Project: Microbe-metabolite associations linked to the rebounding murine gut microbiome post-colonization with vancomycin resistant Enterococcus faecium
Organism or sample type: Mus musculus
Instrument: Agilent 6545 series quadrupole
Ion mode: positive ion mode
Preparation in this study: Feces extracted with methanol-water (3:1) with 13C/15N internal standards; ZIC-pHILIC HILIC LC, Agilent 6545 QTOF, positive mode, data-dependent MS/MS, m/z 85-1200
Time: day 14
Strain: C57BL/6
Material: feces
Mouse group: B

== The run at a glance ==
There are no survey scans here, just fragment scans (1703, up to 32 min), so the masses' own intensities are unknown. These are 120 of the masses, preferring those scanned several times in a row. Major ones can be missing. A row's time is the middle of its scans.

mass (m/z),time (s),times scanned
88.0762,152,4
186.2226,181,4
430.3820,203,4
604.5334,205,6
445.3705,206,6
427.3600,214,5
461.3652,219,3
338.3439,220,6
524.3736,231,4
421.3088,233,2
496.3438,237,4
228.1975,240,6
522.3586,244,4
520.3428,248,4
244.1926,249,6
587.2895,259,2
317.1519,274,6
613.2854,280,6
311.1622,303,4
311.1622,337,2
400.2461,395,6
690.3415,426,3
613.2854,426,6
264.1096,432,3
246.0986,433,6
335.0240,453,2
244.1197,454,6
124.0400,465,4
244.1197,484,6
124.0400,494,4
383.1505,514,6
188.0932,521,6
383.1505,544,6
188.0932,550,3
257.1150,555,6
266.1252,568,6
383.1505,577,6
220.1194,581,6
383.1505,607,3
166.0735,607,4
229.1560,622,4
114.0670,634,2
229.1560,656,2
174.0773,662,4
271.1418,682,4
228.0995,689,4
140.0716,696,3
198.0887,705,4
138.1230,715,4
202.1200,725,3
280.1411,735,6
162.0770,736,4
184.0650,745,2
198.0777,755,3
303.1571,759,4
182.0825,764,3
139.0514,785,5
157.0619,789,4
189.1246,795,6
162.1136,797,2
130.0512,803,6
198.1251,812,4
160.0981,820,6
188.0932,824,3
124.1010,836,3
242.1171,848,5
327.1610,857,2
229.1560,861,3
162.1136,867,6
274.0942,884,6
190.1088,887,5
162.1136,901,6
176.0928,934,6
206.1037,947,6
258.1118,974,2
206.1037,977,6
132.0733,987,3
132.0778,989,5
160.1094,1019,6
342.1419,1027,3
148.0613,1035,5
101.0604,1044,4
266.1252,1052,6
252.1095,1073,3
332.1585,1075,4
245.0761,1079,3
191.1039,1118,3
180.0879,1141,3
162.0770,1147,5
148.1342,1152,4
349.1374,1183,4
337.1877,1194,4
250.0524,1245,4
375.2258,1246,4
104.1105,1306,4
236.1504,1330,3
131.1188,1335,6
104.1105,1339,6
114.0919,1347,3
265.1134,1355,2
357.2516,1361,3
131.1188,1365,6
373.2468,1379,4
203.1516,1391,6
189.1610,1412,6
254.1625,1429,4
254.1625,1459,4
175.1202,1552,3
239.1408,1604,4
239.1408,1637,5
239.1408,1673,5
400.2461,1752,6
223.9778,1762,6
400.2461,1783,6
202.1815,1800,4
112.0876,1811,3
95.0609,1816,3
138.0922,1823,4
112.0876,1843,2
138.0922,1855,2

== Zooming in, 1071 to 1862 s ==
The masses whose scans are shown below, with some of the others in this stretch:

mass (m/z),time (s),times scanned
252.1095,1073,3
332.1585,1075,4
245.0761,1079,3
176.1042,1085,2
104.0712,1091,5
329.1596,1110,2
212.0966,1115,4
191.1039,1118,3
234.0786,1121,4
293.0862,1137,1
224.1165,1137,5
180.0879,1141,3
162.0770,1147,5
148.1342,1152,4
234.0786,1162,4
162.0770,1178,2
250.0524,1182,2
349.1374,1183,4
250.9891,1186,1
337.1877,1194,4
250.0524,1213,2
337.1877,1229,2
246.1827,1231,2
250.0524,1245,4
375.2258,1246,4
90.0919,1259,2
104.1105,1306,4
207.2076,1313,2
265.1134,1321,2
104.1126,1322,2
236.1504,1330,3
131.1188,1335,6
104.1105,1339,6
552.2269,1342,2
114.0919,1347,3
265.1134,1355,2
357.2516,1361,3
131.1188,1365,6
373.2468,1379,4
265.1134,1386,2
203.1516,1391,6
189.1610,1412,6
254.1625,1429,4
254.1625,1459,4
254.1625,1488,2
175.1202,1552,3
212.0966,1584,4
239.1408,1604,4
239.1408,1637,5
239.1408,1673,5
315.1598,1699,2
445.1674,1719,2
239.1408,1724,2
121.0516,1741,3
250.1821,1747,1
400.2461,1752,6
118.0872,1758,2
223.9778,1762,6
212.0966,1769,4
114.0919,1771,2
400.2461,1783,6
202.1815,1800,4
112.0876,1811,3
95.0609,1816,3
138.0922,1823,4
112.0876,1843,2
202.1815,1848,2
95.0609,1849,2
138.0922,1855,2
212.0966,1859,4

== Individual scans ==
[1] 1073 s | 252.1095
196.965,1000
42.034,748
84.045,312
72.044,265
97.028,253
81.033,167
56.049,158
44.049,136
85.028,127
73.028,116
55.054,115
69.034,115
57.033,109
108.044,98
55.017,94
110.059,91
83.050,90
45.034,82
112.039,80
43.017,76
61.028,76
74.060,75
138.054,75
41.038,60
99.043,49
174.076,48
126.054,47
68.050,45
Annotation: C9H18NO7+; most likely C9H17NO7 as [M+H]+. No structure assigned. (p = 0.93).
Peaks: m/z 174.076 C7H12NO4+ (C2H6O3 lost) | m/z 138.054 C7H8NO2+ | m/z 112.039 C5H6NO2+ | m/z 108.044 C6H6NO+ | m/z 97.028 C5H5O2+ | m/z 85.028 C4H5O2+ (C5H13NO5 lost) | m/z 84.045 C4H6NO+ (C5H12O6 lost) | m/z 83.050 C5H7O+ (C4H11NO6 lost) | m/z 81.033 C5H5O+ | m/z 74.060 C3H8NO+ (C6H10O6 lost) | m/z 73.028 C3H5O2+ (C6H13NO5 lost) | m/z 72.044 C3H6NO+ (C6H12O6 lost) | m/z 69.034 C4H5O+ (C5H13NO6 lost) | m/z 68.050 C4H6N+ (C5H12O7 lost) | m/z 61.028 C2H5O2+ (C7H13NO5 lost) | m/z 57.033 C3H5O+ (C6H13NO6 lost) | m/z 56.049 C3H6N+ (C6H12O7 lost) | m/z 55.054 C4H7+ (C5H11NO7 lost) | m/z 55.017 C3H3O+ (C6H15NO6 lost) | m/z 45.034 C2H5O+ | m/z 44.049 C2H6N+ | m/z 43.017 C2H3O+ | m/z 42.034 C2H4N+ | m/z 41.038 C3H5+

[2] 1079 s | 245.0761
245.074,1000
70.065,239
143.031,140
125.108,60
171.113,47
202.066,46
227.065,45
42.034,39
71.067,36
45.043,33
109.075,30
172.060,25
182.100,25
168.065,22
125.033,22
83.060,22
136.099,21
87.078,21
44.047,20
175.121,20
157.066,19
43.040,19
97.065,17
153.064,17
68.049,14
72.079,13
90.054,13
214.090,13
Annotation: Small ions: 83.060 C4H7N2+, 70.065 C4H8N+, 42.034 C2H4N+. Commonly read as 70.065 (proline immonium), though other structures fit. No formula scored well. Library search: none.

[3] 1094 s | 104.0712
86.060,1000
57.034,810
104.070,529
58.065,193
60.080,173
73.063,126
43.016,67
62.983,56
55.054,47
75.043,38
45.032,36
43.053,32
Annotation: [M+H]+ of C4H9NO2; a weak lead is 3-aminoisobutanoic acid, CC(CN)C(=O)O or something close to it. (p = 0.67).
Peaks: m/z 104.070 C4H10NO2+ (precursor) | m/z 86.060 C4H8NO+ (H2O lost) | m/z 60.080 C3H10N+ (CO2 lost) | m/z 58.065 C3H8N+ (CH2O2 lost) | m/z 57.034 C3H5O+ (CH5NO lost)
Chance of each structure for C4H9NO2 [M+H]+: 3-aminoisobutanoic acid, CC(CN)C(=O)O 0.39 | something else 0.61

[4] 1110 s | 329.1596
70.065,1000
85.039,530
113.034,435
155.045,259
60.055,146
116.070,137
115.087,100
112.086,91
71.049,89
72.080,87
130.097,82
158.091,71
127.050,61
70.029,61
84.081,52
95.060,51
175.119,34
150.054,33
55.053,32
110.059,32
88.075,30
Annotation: C12H21N6O5+; most likely C12H20N6O5 as [M+H]+. No structure assigned. This scan alone may not settle the call. (p = 0.86).
Peaks: m/z 155.045 C6H7N2O3+ (C6H14N4O2 lost) | m/z 130.097 C5H12N3O+ (C7H9N3O4 lost) | m/z 127.050 C5H7N2O2+ | m/z 116.070 C5H10NO2+ | m/z 115.087 C5H11N2O+ | m/z 113.034 C4H5N2O2+ | m/z 112.086 C5H10N3+ | m/z 95.060 C5H7N2+ | m/z 85.039 C3H5N2O+ | m/z 84.081 C5H10N+ | m/z 71.049 C4H7O+ | m/z 70.065 C4H8N+ | m/z 70.029 C3H4NO+

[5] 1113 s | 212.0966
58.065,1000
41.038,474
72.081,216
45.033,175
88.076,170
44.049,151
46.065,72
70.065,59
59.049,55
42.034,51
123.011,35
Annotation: Likely C[N+](C)(CCO)CCCS(=O)(=O)[O-] (C7H18NO4S, [M]+). (p = 0.81).
Peaks: m/z 88.076 C4H10NO+ (C3H8O3S lost) | m/z 72.081 C4H10N+ (C3H8O4S lost) | m/z 70.065 C4H8N+ | m/z 59.049 C3H7O+ (C4H11NO3S lost) | m/z 58.065 C3H8N+ dimethyliminium | m/z 46.065 C2H8N+ (C5H10O4S lost) | m/z 45.033 C2H5O+ (C5H13NO3S lost) | m/z 44.049 C2H6N+ (C5H12O4S lost) | m/z 42.034 C2H4N+ | m/z 41.038 C3H5+
Chance of each structure for C7H17NO4S [M]+: C[N+](C)(CCO)CCCS(=O)(=O)[O-] 0.81 | something else 0.19

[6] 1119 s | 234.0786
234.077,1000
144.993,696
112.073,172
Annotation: C7H17NNaO4S+; most likely C7H17NO4S as [M+Na]+. No structure assigned. (p = 0.72). Likely class: Organic sulfonic acids and derivatives.
Peaks: m/z 234.077 C7H17NNaO4S+ (precursor) | m/z 144.993 C3H6NaO3S+ (C4H11NO lost) | m/z 112.073 C4H11NNaO+ (C3H6O3S lost)
Chance of each structure for C7H17NO4S [M+Na]+: C[N+](C)(CCO)CCCS(=O)(=O)[O-] 0.22 | something else 0.78

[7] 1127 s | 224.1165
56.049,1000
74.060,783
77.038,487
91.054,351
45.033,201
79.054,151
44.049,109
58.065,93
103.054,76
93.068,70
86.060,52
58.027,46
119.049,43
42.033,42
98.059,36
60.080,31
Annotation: Small ions: 103.054 C8H7+, 91.054 C7H7+, 86.060 C4H8NO+, 79.054 C6H7+, 77.038 C6H5+, 74.060 C3H8NO+, 58.065 C3H8N+, 56.049 C3H6N+, 45.033 C2H5O+, 44.049 C2H6N+. Commonly read as 91.054 (benzyl or tropylium), though other structures fit. No formula scored well. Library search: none.

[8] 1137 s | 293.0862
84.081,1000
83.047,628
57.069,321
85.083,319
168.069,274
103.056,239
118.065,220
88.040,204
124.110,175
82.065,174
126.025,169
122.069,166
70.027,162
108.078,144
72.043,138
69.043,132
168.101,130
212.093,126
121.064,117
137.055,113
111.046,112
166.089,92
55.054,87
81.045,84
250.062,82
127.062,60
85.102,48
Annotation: Small ions: 82.065 C5H8N+, 81.045 C4H5N2+. No formula scored well. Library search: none.

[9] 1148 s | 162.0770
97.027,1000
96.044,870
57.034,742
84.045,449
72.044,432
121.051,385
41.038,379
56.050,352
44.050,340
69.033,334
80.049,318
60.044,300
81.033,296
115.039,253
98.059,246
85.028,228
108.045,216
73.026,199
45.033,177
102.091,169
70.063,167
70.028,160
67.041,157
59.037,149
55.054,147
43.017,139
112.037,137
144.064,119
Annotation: Ion formula C6H12NO4+; adduct and structure open. (p = 1.00).
Peaks: m/z 115.039 C5H7O3+ (CH5NO lost) | m/z 98.059 C5H8NO+ (CH2O2 + H2O lost) | m/z 96.044 C5H6NO+ | m/z 85.028 C4H5O2+ (C2H7NO2 lost) | m/z 84.045 C4H6NO+ (C2H6O3 lost) | m/z 81.033 C5H5O+ | m/z 80.049 C5H6N+ | m/z 72.044 C3H6NO+ (C3H6O3 lost) | m/z 70.028 C3H4NO+ (C3H8O3 lost) | m/z 69.033 C4H5O+ (C2H7NO3 lost) | m/z 60.044 C2H6NO+ (C4H6O3 lost) | m/z 57.034 C3H5O+ (C3H7NO3 lost) | m/z 56.050 C3H6N+ (C3H6O4 lost) | m/z 55.054 C4H7+ (C2H5NO4 lost) | m/z 45.033 C2H5O+ (C4H7NO3 lost) | m/z 44.050 C2H6N+ (C4H6O4 lost) | m/z 43.017 C2H3O+ (C4H9NO3 lost) | m/z 41.038 C3H5+ (C3H7NO4 lost)
Chance of each structure: Glucosamine, NC1C(O)OC(CO)C(O)C1O as [M+H-H2O]+ 0.16 | 2-amino-3,4,5,6-tetrahydroxyhexanal, NC(C=O)C(O)C(O)C(O)CO as [M+H-H2O]+ 0.03 | 3-amino-3-deoxy-glucopyranose, NC1C(O)C(O)OC(CO)C1O as [M+H-H2O]+ 0.03 | NC1C(O)OC(CO)C2OC12 as [M+H]+ 0.03 | something else 0.75

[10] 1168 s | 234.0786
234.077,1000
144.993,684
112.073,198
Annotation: C7H17NNaO4S+; most likely C7H17NO4S as [M+Na]+. No structure assigned. (p = 0.87). Likely class: Organic sulfonic acids and derivatives.
Peaks: m/z 234.077 C7H17NNaO4S+ (precursor) | m/z 144.993 C3H6NaO3S+ (C4H11NO lost) | m/z 112.073 C4H11NNaO+ (C3H6O3S lost)
Chance of each structure for C7H17NO4S [M+Na]+: C[N+](C)(CCO)CCCS(=O)(=O)[O-] 0.50 | something else 0.50

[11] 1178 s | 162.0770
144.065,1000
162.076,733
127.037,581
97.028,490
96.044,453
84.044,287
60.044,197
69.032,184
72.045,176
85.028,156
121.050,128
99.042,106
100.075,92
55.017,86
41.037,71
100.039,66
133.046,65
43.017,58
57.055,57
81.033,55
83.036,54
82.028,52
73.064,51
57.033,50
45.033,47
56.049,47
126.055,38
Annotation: [M+H-H2O]+ of C6H13NO5; a weak lead is Glucosamine, NC1C(O)OC(CO)C(O)C1O or something close to it. (p = 0.63).
Peaks: m/z 162.076 C6H12NO4+ (precursor) | m/z 144.065 C6H10NO3+ (H2O lost) | m/z 121.050 C4H9O4+ (C2H3N lost) | m/z 100.075 C5H10NO+ (CH2O3 lost) | m/z 100.039 C4H6NO2+ (C2H6O2 lost) | m/z 97.028 C5H5O2+ | m/z 96.044 C5H6NO+ | m/z 85.028 C4H5O2+ (C2H7NO2 lost) | m/z 84.044 C4H6NO+ (C2H6O3 lost) | m/z 82.028 C4H4NO+ | m/z 81.033 C5H5O+ | m/z 73.064 C4H9O+ (C2H3NO3 lost) | m/z 72.045 C3H6NO+ (C3H6O3 lost) | m/z 60.044 C2H6NO+ (C4H6O3 lost) | m/z 57.033 C3H5O+ (C3H7NO3 lost) | m/z 56.049 C3H6N+ (C3H6O4 lost) | m/z 45.033 C2H5O+ (C4H7NO3 lost)
Chance of each structure for C6H13NO5 [M+H-H2O]+: Glucosamine, NC1C(O)OC(CO)C(O)C1O 0.17 | 1-amino-3,4,5,6-tetrahydroxyhexan-2-one, NCC(=O)C(O)C(O)C(O)CO 0.15 | 3-amino-3-deoxy-glucopyranose, NC1C(O)C(O)OC(CO)C1O 0.09 | 2-amino-3,4,5,6-tetrahydroxyhexanal, NC(C=O)C(O)C(O)C(O)CO 0.06 | 4-amino-2-(hydroxymethyl)oxane-2,3,5-triol, NC1C(O)COC(O)(CO)C1O 0.04 | something else 0.49

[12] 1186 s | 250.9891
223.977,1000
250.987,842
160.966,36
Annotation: Reads as inorganic or metal-containing ion. (p = 0.80)

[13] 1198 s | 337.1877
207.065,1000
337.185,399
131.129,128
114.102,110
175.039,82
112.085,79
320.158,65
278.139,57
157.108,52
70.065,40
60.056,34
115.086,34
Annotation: Likely Sinapoylagmatine, COc1cc(C=CC(=O)NCCCCN=C(N)N)cc(OC)c1O (C16H24N4O4, [M+H]+). (p = 0.79).
Peaks: m/z 337.185 C16H25N4O4+ (precursor) | m/z 278.139 C15H20NO4+ from *CCCCNC(=O)C=Cc1cc(OC)c(O)c(OC)c1 | m/z 207.065 C11H11O4+ from *C(=O)C=Cc1cc(OC)c(O)c(OC)c1 | m/z 175.039 C10H7O3+ (C6H18N4O lost) | m/z 157.108 C6H13N4O+ from *C(=O)NCCCCN=C(N)N | m/z 131.129 C5H15N4+ from *NCCCCN=C(N)N | m/z 114.102 C5H12N3+ from *CCCCN=C(N)N
Chance of each structure for C16H24N4O4 [M+H]+: Sinapoylagmatine, COc1cc(C=CC(=O)NCCCCN=C(N)N)cc(OC)c1O 0.79 | something else 0.21

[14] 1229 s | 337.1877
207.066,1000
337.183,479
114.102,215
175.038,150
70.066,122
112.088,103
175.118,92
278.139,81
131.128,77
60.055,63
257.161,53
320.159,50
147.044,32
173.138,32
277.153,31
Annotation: Likely Sinapoylagmatine, COc1cc(C=CC(=O)NCCCCN=C(N)N)cc(OC)c1O (C16H24N4O4, [M+H]+). (p = 0.79).
Peaks: m/z 337.183 C16H25N4O4+ (precursor) | m/z 278.139 C15H20NO4+ from *CCCCNC(=O)C=Cc1cc(OC)c(O)c(OC)c1 | m/z 257.161 C11H21N4O3+ (C5H4O lost) | m/z 207.066 C11H11O4+ from *C(=O)C=Cc1cc(OC)c(O)c(OC)c1 | m/z 175.038 C8H5N3O2+• | m/z 131.128 C5H15N4+ from *NCCCCN=C(N)N | m/z 114.102 C5H12N3+ from *CCCCN=C(N)N | m/z 112.088 C5H10N3+ | m/z 70.066 C4H8N+
Chance of each structure for C16H24N4O4 [M+H]+: Sinapoylagmatine, COc1cc(C=CC(=O)NCCCCN=C(N)N)cc(OC)c1O 0.79 | something else 0.21

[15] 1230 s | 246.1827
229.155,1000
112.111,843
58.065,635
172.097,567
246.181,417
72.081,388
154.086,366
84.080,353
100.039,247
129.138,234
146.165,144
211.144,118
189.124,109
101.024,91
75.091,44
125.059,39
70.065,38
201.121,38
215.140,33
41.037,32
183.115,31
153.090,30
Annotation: Likely N8-succinylspermidine, NCCCNCCCCNC(=O)CCC(=O)O (C11H23N3O3, [M+H]+). (p = 0.76). Likely class: Carboxylic acids and derivatives.
Peaks: m/z 246.181 C11H24N3O3+ (precursor) | m/z 229.155 C11H21N2O3+ (NH3 lost) | m/z 211.144 C11H19N2O2+ (H2O + NH3 lost) | m/z 189.124 C8H17N2O3+ from *NCCCCNC(=O)CCC(=O)O | m/z 172.097 C8H14NO3+ from *CCCCNC(=O)CCC(=O)O | m/z 154.086 C8H12NO2+ | m/z 146.165 C7H20N3+ from *NCCCCNCCCN | m/z 129.138 C7H17N2+ from *CCCCNCCCN | m/z 112.111 C7H14N+ (C4H10N2O3 lost) | m/z 101.024 C4H5O3+ from *C(=O)CCC(=O)O | m/z 100.039 C4H6NO2+ (C7H18N2O lost) | m/z 84.080 C5H10N+ (C6H14N2O3 lost) | m/z 75.091 C3H11N2+ (C8H13NO3 lost) | m/z 72.081 C4H10N+ (C7H14N2O3 lost) | m/z 58.065 C3H8N+ (C8H16N2O3 lost)
Chance of each structure for C11H23N3O3 [M+H]+: N8-succinylspermidine, NCCCNCCCCNC(=O)CCC(=O)O 0.76 | something else 0.24

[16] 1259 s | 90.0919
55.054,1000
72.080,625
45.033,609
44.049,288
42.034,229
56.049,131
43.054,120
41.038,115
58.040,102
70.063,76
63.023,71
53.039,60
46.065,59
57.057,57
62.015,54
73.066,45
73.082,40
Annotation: Tentatively Dimethylethanolamine, CN(C)CCO (C4H11NO, [M+H]+). (p = 0.57).
Peaks: m/z 73.066 C4H9O+ (NH3 lost) | m/z 72.080 C4H10N+ (H2O lost) | m/z 56.049 C3H6N+ | m/z 55.054 C4H7+ (H2O + NH3 lost) | m/z 46.065 C2H8N+ (C2H4O lost) | m/z 45.033 C2H5O+ (C2H7N lost) | m/z 44.049 C2H6N+ (C2H6O lost) | m/z 43.054 C3H7+ (CH5NO lost) | m/z 42.034 C2H4N+ | m/z 41.038 C3H5+
Chance of each structure for C4H11NO [M+H]+: Dimethylethanolamine, CN(C)CCO 0.57 | 3-aminobutan-2-ol, CC(N)C(C)O 0.15 | something else 0.28

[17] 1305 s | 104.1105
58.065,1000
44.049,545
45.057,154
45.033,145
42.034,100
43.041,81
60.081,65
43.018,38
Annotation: No formula scored well. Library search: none.

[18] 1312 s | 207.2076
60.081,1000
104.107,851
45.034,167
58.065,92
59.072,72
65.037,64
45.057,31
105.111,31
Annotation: Best ion formula, uncertain: C10H27N2O2+. (p = 0.66).
Peaks: m/z 104.107 C5H14NO+ (C5H13NO lost) | m/z 60.081 C3H10N+ (C7H17NO2 lost) | m/z 58.065 C3H8N+ | m/z 45.034 C2H5O+

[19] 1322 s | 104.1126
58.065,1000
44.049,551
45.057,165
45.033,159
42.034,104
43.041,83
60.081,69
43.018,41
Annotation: No formula scored well. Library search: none.

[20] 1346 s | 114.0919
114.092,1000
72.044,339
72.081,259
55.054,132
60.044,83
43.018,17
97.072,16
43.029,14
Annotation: C6H12NO+; most likely C6H11NO as [M+H]+. No structure assigned. (p = 0.83).
Peaks: m/z 114.092 C6H12NO+ (precursor) | m/z 72.081 C4H10N+ (C2H2O lost) | m/z 72.044 C3H6NO+ (C3H6 lost) | m/z 60.044 C2H6NO+ (C4H6 lost) | m/z 55.054 C4H7+ (C2H5NO lost) | m/z 43.018 C2H3O+ (C4H9N lost)
Chance of each structure: N-acetylpyrrolidine, CC(=O)N1CCCC1 as [M+H]+ 0.06 | N-(4-hydroxybutyl)acetamide, CC(=O)NCCCCO as [M+H-H2O]+ 0.04 | something else 0.90

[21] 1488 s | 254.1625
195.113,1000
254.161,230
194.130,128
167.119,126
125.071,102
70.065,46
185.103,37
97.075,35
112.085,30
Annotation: [M+H]+ of C11H19N5O2; a weak lead is Verpacamide A, NC(N)=NCCCC1NC(=O)C2CCCN2C1=O or something close to it. (p = 0.59). Likely class: Carboxylic acids and derivatives.
Peaks: m/z 254.161 C11H20N5O2+ (precursor) | m/z 195.113 C10H15N2O2+ (CH5N3 lost) | m/z 194.130 C10H16N3O+ (CH4N2O lost) | m/z 125.071 C6H9N2O+ (C5H11N3O lost) | m/z 70.065 C4H8N+ (C7H12N4O2 lost)

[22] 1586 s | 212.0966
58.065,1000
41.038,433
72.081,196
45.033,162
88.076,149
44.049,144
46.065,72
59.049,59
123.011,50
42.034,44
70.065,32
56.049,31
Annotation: Likely C[N+](C)(CCO)CCCS(=O)(=O)[O-] (C7H18NO4S, [M]+). (p = 0.81).
Peaks: m/z 123.011 C3H7O3S+ (C4H11NO lost) | m/z 88.076 C4H10NO+ (C3H8O3S lost) | m/z 72.081 C4H10N+ (C3H8O4S lost) | m/z 59.049 C3H7O+ (C4H11NO3S lost) | m/z 58.065 C3H8N+ dimethyliminium | m/z 46.065 C2H8N+ (C5H10O4S lost) | m/z 45.033 C2H5O+ (C5H13NO3S lost) | m/z 44.049 C2H6N+ (C5H12O4S lost) | m/z 42.034 C2H4N+ | m/z 41.038 C3H5+
Chance of each structure for C7H17NO4S [M]+: C[N+](C)(CCO)CCCS(=O)(=O)[O-] 0.81 | something else 0.19

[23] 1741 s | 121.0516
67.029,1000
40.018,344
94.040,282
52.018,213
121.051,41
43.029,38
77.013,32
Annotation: Putatively Purine (C5H4N4, [M+H]+): c1ncc2nc[nH]c2n1.
Peaks: m/z 121.051 C5H5N4+ (precursor) | m/z 94.040 C4H4N3+ (HCN lost) | m/z 67.029 C3H3N2+ (C2H2N2 lost) | m/z 52.018 C3H2N+ (C2H3N3 lost) | m/z 40.018 C2H2N+ (C3H3N3 lost)

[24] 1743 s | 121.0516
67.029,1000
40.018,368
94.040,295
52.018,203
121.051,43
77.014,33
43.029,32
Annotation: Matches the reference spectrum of Purine. Formula C5H4N4, ion [M+H]+, structure n1cncc2nc[nH]c12.
Peaks: m/z 121.051 C5H5N4+ (precursor) | m/z 94.040 C4H4N3+ (HCN lost) | m/z 67.029 C3H3N2+ (C2H2N2 lost) | m/z 52.018 C3H2N+ (C2H3N3 lost) | m/z 40.018 C2H2N+ (C3H3N3 lost)

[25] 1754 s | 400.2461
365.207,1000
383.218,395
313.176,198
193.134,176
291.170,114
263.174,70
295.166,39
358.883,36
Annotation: C19H34N3O6+; most likely C19H30N2O6 as [M+NH4]+. No structure assigned. (p = 0.93).
Peaks: m/z 383.218 C19H31N2O6+ (NH3 lost) | m/z 365.207 C19H29N2O5+ (H2O + NH3 lost) | m/z 313.176 C15H25N2O5+ (C4H9NO lost) | m/z 291.170 C16H23N2O3+ | m/z 263.174 C15H23N2O2+ (C4H11NO4 lost) | m/z 193.134 C11H17N2O+

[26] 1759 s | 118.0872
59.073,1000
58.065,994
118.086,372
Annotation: Ion formula C5H12NO2+; adduct and structure open. (p = 1.00).
Peaks: m/z 118.086 C5H12NO2+ (precursor) | m/z 58.065 C3H8N+ (C2H4O2 lost)

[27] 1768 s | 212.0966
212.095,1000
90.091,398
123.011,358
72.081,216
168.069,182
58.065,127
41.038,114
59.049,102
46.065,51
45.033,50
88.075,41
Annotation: Ion formula C7H18NO4S+; adduct and structure open. (p = 1.00).
Peaks: m/z 212.095 C7H18NO4S+ (precursor) | m/z 168.069 C5H14NO3S+ (C2H4O lost) | m/z 123.011 C3H7O3S+ (C4H11NO lost) | m/z 90.091 C4H12NO+ (C3H6O3S lost) | m/z 88.075 C4H10NO+ (C3H8O3S lost) | m/z 72.081 C4H10N+ (C3H8O4S lost) | m/z 59.049 C3H7O+ (C4H11NO3S lost) | m/z 58.065 C3H8N+ (C4H10O4S lost) | m/z 46.065 C2H8N+ (C5H10O4S lost) | m/z 45.033 C2H5O+ (C5H13NO3S lost) | m/z 41.038 C3H5+

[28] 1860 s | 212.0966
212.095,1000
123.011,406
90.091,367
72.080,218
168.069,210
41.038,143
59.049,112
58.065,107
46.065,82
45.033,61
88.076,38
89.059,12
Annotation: Ion formula C7H18NO4S+; adduct and structure open. (p = 1.00). Likely class: Organic sulfonic acids and derivatives.
Peaks: m/z 212.095 C7H18NO4S+ (precursor) | m/z 168.069 C5H14NO3S+ (C2H4O lost) | m/z 123.011 C3H7O3S+ (C4H11NO lost) | m/z 90.091 C4H12NO+ (C3H6O3S lost) | m/z 88.076 C4H10NO+ (C3H8O3S lost) | m/z 72.080 C4H10N+ (C3H8O4S lost) | m/z 59.049 C3H7O+ (C4H11NO3S lost) | m/z 58.065 C3H8N+ (C4H10O4S lost) | m/z 46.065 C2H8N+ (C5H10O4S lost) | m/z 45.033 C2H5O+ (C5H13NO3S lost) | m/z 41.038 C3H5+

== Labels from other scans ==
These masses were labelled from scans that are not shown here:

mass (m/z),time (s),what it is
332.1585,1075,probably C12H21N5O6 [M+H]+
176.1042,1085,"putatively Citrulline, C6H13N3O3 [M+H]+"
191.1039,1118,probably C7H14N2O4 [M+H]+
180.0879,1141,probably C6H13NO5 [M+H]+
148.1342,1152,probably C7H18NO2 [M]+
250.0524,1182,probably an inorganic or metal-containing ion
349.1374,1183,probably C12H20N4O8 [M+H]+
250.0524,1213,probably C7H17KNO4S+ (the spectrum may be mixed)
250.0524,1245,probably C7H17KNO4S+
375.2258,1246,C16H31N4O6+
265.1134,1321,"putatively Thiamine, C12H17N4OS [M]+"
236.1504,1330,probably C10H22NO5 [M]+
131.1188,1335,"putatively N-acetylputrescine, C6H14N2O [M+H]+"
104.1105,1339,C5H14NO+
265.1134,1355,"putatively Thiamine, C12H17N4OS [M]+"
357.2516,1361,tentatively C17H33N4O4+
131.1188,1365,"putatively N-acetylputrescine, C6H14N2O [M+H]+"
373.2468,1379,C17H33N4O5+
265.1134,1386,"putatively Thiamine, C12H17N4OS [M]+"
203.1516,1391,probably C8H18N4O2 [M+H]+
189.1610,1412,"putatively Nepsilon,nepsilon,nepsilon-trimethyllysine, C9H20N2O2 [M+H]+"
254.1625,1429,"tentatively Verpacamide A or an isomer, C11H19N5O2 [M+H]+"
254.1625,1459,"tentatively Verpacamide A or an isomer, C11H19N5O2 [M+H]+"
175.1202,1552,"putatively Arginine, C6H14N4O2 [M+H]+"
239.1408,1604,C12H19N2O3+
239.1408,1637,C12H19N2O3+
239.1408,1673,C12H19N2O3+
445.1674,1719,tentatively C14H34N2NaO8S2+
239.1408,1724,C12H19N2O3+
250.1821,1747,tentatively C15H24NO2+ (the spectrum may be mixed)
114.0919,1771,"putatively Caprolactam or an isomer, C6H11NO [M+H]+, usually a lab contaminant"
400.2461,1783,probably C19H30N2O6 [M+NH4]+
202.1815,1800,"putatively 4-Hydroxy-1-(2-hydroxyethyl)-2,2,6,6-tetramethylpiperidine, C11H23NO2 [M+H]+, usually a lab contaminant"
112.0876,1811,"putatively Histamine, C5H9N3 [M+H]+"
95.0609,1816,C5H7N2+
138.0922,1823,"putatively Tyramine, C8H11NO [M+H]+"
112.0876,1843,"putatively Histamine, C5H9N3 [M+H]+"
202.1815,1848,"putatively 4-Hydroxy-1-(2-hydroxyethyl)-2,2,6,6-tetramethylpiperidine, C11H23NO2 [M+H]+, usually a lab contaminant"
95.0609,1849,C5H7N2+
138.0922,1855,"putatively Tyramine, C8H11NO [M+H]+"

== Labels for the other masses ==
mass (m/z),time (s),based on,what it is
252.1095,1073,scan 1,probably C9H17NO7 [M+H]+
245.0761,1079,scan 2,unlabelled
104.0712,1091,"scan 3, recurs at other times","tentatively 3-aminoisobutanoic acid or an isomer, C4H9NO2 [M+H]+ (perhaps background, or a peak's tail)"
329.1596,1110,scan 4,probably C12H20N6O5 [M+H]+
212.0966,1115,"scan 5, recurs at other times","likely C[N+](C)(CCO)CCCS(=O)(=O)[O-], C7H18NO4S [M]+, usually a lab contaminant (perhaps background, or a peak's tail)"
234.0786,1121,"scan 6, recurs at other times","probably C7H17NO4S [M+Na]+ (perhaps background, or a peak's tail)"
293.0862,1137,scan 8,unlabelled
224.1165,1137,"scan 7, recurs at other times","unlabelled (perhaps background, or a peak's tail)"
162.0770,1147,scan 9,C6H12NO4+
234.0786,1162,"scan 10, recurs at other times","probably C7H17NO4S [M+Na]+ (perhaps background, or a peak's tail)"
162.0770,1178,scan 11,"tentatively Glucosamine or an isomer, C6H13NO5 [M+H-H2O]+"
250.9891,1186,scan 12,probably an inorganic or metal-containing ion
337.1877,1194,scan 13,"likely Sinapoylagmatine, C16H24N4O4 [M+H]+"
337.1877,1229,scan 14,"likely Sinapoylagmatine, C16H24N4O4 [M+H]+"
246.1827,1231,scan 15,"likely N8-succinylspermidine, C11H23N3O3 [M+H]+"
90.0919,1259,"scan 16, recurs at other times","tentatively Dimethylethanolamine, C4H11NO [M+H]+ (perhaps background, or a peak's tail)"
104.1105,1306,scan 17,unlabelled
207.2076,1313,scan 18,tentatively C10H27N2O2+
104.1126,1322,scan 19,unlabelled
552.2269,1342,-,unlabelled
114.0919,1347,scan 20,probably C6H11NO [M+H]+
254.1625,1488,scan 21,"tentatively Verpacamide A or an isomer, C11H19N5O2 [M+H]+"
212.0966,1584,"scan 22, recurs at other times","likely C[N+](C)(CCO)CCCS(=O)(=O)[O-], C7H18NO4S [M]+, usually a lab contaminant (perhaps background, or a peak's tail)"
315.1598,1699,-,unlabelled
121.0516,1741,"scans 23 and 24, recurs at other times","putatively Purine, C5H4N4 [M+H]+ (perhaps background, or a peak's tail)"
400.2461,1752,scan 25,probably C19H30N2O6 [M+NH4]+
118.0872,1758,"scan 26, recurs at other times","C5H12NO2+ (perhaps background, or a peak's tail)"
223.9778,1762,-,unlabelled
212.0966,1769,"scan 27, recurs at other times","C7H18NO4S+ (perhaps background, or a peak's tail)"
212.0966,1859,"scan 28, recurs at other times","C7H18NO4S+ (perhaps background, or a peak's tail)"